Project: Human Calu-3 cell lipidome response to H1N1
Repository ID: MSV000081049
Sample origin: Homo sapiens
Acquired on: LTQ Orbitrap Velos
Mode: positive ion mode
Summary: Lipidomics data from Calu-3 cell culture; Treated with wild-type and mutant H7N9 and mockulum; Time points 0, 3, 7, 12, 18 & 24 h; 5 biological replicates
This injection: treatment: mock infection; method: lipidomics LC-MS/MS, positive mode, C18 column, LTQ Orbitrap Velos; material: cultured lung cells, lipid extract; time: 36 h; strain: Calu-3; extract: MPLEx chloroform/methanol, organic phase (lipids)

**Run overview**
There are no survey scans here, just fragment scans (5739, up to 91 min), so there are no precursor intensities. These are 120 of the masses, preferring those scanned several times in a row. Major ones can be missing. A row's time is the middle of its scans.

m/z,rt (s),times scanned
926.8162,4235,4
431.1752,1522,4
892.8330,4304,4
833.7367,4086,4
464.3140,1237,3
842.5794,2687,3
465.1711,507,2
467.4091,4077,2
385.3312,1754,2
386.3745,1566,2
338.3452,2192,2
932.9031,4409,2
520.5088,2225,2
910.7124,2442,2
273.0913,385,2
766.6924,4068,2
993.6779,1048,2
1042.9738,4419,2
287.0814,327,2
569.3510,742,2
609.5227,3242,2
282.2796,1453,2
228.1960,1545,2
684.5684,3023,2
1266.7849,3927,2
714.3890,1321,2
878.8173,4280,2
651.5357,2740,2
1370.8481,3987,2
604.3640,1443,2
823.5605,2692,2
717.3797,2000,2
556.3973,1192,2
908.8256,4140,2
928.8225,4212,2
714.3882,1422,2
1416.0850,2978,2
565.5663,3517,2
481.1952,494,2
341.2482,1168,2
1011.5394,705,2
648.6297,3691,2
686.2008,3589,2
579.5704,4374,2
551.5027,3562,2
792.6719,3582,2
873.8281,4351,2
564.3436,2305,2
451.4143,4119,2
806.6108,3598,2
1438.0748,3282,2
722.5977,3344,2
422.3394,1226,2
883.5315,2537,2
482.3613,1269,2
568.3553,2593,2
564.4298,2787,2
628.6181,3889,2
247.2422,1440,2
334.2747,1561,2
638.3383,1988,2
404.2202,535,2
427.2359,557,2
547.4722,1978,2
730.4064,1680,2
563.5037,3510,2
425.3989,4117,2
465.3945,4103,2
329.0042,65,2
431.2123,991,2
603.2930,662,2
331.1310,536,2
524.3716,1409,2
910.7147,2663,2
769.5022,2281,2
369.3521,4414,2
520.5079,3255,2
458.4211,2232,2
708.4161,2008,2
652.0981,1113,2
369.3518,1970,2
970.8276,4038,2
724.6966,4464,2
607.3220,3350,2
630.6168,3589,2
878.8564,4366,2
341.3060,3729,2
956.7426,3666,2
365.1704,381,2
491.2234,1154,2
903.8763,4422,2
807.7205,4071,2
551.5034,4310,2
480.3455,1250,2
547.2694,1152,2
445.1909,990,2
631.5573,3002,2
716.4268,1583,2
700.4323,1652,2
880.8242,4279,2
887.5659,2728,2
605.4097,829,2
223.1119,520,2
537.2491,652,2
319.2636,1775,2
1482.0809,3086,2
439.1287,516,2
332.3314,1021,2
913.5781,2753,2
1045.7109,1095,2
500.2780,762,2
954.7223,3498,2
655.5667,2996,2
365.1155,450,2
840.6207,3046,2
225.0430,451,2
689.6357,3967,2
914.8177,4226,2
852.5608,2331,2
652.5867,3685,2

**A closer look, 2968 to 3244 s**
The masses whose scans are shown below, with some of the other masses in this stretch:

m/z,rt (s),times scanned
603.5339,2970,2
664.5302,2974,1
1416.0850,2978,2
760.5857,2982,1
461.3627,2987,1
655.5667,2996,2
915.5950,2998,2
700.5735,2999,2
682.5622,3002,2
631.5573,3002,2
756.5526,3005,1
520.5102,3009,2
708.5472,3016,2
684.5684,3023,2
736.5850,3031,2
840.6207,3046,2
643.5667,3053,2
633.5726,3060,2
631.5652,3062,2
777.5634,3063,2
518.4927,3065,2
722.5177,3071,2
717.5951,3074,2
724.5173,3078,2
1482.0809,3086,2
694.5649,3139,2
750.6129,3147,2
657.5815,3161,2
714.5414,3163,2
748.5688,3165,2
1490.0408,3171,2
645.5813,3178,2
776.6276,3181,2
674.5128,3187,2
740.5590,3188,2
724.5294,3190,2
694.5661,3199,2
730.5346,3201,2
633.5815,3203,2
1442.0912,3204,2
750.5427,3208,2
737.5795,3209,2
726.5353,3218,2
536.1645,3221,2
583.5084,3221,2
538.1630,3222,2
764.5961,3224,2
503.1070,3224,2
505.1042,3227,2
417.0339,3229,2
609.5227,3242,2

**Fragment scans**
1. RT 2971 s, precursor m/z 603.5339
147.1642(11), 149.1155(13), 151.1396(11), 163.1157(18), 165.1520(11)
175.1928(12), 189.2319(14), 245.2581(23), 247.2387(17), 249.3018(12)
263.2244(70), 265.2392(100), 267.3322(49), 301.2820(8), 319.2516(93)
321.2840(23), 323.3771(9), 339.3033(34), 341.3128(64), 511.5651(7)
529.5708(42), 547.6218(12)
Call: The ion is C39H71O4+. This scan alone may not settle the call.

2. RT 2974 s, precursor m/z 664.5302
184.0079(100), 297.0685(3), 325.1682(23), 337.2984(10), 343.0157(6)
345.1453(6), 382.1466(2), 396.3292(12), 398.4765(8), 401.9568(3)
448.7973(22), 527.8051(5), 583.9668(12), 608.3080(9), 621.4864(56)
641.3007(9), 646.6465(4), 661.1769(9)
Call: Ion formula probably C36H75NO7P+. This scan alone may not settle the call.

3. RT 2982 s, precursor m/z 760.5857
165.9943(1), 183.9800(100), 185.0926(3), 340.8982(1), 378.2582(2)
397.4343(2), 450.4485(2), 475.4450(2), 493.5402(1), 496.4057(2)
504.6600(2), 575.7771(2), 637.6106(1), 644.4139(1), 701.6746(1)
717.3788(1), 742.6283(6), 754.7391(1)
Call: Likely the lipid PC 34:1 (C42H82NO8P, [M+H]+).

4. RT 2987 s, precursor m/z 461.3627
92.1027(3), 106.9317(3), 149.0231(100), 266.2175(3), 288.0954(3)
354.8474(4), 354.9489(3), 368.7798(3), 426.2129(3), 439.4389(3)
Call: Ion formula probably C29H49O4+. Likely class: Benzene and substituted derivatives.
Ranked candidates for C29H48O4 [M+H]+: 1-O-decyl 2-O-undecyl benzene-1,2-dicarboxylate, CCCCCCCCCCCOC(=O)c1ccccc1C(=O)OCCCCCCCCCC: 0.22 | 1-O-decyl 2-O-(9-methyldecyl) benzene-1,2-dicarboxylate, CCCCCCCCCCOC(=O)c1ccccc1C(=O)OCCCCCCCCC(C)C: 0.09 | 2-O-(8-methylnonyl) 1-O-undecyl benzene-1,2-dicarboxylate, CCCCCCCCCCCOC(=O)c1ccccc1C(=O)OCCCCCCCC(C)C: 0.06 | CCCCCCCCCCCCCCOC(=O)c1ccccc1C(=O)OC(C)CCC(C)C: 0.04 | not listed: 0.59
Assigned peaks: 149.0231 = C8H5O3+

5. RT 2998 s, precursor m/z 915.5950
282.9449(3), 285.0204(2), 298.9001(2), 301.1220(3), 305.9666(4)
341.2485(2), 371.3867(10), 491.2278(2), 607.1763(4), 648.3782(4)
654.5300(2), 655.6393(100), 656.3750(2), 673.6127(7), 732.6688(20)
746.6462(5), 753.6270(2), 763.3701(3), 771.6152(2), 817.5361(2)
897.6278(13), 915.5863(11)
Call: Ion C49H88O13P+, likely [M+H]+ of C49H87O13P; structure open. Likely class: Glycerophospholipids. This scan alone may not settle the call.
Assigned peaks: 655.6393 = C45H83O2+ | 673.6127 = C44H81O4+ | 915.5863 = C49H88O13P+ precursor

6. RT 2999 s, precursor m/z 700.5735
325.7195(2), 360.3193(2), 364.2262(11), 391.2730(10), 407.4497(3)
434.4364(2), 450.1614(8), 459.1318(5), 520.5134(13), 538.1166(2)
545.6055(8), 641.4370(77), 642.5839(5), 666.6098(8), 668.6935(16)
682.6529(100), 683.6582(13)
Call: Ion formula probably C40H78NO8+. Much of the strong signal is not assigned to this ion.

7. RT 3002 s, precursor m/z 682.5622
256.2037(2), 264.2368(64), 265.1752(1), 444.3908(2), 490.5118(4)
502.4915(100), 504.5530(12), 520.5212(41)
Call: The ion is C40H76NO7+. This scan alone may not settle the call.

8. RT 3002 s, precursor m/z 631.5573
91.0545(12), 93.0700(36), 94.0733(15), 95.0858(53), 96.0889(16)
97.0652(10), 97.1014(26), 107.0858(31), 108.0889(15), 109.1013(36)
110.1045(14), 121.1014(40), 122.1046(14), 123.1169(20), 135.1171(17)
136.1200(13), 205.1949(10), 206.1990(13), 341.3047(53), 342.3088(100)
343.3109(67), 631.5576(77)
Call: By mass alone: 135.1171 C10H15+, 123.1169 C9H15+, 121.1014 C9H13+, 109.1013 C8H13+, 107.0858 C8H11+, 97.1014 C7H13+, 97.0652 C6H9O+, 95.0858 C7H11+, 93.0700 C7H9+, 91.0545 C7H7+. No formula scored well. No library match.

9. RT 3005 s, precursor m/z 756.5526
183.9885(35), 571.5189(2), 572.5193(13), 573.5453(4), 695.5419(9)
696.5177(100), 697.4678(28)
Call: Ion formula probably C40H80NNaO8P+. Much of the strong signal is not assigned to this ion.

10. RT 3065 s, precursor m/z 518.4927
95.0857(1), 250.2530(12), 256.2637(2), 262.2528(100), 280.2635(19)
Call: Ion C34H64NO2+, likely [M+H-H2O]+ of C34H65NO3; structure open.
Assigned peaks: 250.2530 = C17H32N+ | 262.2528 = C18H32N+ | 280.2635 = C18H34NO+

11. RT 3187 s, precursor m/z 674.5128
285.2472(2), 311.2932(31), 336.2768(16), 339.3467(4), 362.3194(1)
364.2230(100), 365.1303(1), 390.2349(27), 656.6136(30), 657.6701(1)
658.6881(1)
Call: Ion formula probably C37H73NO7P+.

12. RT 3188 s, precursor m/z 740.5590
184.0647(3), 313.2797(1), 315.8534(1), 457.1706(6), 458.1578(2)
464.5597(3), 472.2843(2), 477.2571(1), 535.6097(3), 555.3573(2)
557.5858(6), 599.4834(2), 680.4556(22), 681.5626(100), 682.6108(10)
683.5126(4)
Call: Ion formula probably C40H80NNaO7P+. This scan alone may not settle the call.

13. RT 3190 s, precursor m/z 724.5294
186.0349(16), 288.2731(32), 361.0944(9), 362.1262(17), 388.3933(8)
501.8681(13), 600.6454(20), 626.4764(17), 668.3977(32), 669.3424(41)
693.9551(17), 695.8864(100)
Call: The ion is C41H75NO7P+. This scan alone may not settle the call.

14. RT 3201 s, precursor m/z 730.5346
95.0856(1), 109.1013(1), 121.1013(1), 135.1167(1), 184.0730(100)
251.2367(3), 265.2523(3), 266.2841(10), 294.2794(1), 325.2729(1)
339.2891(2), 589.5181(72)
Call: The ion is C40H77NO8P+. Likely class: Glycerophospholipids.
Assigned peaks: 184.0730 = C5H15NO4P+ | 266.2841 = C18H36N+ | 589.5181 = C38H69O4+ loss of C2H8NO4P

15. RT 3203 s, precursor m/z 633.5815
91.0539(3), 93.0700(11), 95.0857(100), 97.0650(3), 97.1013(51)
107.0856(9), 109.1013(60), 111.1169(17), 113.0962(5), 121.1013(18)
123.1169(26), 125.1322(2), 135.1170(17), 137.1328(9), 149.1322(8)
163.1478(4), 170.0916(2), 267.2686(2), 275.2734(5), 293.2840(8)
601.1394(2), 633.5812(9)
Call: Ion formula probably C41H77O4+.
Assigned peaks: 93.0700 = C7H9+ | 95.0857 = C7H11+ | 97.1013 = C7H13+ | 107.0856 = C8H11+ | 109.1013 = C8H13+ | 111.1169 = C8H15+ | 113.0962 = C7H13O+ | 121.1013 = C9H13+ | 123.1169 = C9H15+ | 135.1170 = C10H15+ | 137.1328 = C10H17+ | 149.1322 = C11H17+ | 275.2734 = C20H35+ | 293.2840 = C20H37O+ | 633.5812 = C41H77O4+ precursor

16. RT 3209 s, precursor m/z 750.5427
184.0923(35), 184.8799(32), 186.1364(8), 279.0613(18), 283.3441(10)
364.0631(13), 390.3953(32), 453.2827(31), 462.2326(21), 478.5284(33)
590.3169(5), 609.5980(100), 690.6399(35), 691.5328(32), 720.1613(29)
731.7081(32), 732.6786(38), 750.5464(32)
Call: The ion is C43H77NO7P+. This scan alone may not settle the call. Much of the strong signal is not assigned to this ion.

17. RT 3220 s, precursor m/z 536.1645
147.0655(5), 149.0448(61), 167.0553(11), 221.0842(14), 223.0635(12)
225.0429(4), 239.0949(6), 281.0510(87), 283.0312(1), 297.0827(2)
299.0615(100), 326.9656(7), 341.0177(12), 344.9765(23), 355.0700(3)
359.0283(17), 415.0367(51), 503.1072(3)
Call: By mass alone: 149.0448 C5H9O5+, 147.0655 C6H11O4+. No formula scored well. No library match.

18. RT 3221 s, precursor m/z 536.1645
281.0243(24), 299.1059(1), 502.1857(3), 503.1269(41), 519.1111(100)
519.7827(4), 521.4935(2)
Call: Likely siloxane background ion. This scan alone may not settle the call.

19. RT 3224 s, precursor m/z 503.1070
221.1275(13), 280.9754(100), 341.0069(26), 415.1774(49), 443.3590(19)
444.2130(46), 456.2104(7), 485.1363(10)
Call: Likely siloxane background ion. This scan alone may not settle the call.

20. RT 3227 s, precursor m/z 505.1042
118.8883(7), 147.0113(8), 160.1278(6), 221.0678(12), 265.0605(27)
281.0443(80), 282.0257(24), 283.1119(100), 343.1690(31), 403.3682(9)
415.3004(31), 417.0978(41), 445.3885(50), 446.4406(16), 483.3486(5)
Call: Likely siloxane background ion. This scan alone may not settle the call.

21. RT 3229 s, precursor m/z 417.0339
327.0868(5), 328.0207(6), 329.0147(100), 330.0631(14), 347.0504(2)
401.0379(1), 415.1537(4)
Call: Likely inorganic or metal-containing ion. This scan alone may not settle the call.

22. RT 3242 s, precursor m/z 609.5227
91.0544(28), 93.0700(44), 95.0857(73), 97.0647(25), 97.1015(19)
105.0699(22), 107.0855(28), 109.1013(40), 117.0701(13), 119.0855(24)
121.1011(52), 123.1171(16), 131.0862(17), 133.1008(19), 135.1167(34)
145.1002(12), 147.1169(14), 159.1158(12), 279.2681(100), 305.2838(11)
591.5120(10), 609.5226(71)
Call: Ranked ion formulas (unconfirmed): C41H69O3+ 0.71; C36H69N2O5+ 0.24. The first would be C41H68O3 as [M+H]+. Assuming C41H69O3+: peaks explained: 591.5120 C41H67O2+, 305.2838 C21H37O+, 279.2681 C19H35O+, 147.1169 C11H15+, 145.1002 C11H13+, 135.1167 C10H15+, 133.1008 C10H13+, 131.0862 C10H11+, 123.1171 C9H15+, 121.1011 C9H13+, 119.0855 C9H11+, 117.0701 C9H9+, 109.1013 C8H13+, 107.0855 C8H11+, 105.0699 C8H9+, 97.1015 C7H13+, 97.0647 C6H9O+, 95.0857 C7H11+, 93.0700 C7H9+, 91.0544 C7H7+. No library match.

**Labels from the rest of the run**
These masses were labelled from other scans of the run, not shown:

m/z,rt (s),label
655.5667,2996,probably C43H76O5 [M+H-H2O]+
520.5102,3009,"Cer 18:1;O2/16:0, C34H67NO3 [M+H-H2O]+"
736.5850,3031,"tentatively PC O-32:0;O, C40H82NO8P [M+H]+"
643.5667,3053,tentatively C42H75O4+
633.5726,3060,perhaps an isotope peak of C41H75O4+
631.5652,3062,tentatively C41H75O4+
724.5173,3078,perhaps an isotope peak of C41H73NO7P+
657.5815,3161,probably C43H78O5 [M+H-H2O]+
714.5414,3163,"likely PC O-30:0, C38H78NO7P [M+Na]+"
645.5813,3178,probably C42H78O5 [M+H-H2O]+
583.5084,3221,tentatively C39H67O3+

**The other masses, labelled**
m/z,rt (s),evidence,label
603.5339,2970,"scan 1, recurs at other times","probably C39H71O4+ (perhaps background, or a peak's tail)"
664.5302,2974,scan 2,tentatively C36H75NO7P+
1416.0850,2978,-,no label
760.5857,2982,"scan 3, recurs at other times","likely PC 34:1, C42H82NO8P [M+H]+ (perhaps background, or a peak's tail)"
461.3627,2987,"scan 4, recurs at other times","tentatively C29H49O4+ (perhaps background, or a peak's tail)"
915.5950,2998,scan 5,probably C49H87O13P [M+H]+
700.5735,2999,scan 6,tentatively C40H78NO8+ (the spectrum may be mixed)
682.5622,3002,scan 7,probably C40H76NO7+
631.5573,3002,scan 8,no label
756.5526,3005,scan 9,tentatively C40H80NNaO8P+ (the spectrum may be mixed)
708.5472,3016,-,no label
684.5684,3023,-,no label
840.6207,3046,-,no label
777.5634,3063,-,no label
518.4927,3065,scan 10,probably C34H65NO3 [M+H-H2O]+
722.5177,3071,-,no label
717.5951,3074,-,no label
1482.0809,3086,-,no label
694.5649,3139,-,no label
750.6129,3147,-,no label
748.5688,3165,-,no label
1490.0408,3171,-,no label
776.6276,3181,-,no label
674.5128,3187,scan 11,tentatively C37H73NO7P+
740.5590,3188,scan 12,tentatively C40H80NNaO7P+
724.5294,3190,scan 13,probably C41H75NO7P+
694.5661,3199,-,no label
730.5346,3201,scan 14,C40H77NO8P+
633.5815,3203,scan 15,tentatively C41H77O4+
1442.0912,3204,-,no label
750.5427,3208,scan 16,probably C43H77NO7P+ (the spectrum may be mixed)
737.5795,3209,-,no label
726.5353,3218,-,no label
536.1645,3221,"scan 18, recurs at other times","probably a siloxane background ion (perhaps background, or a peak's tail)"
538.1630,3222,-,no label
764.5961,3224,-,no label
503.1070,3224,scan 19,probably a siloxane background ion
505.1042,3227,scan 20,probably a siloxane background ion
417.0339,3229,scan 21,probably an inorganic or metal-containing ion
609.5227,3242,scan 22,no label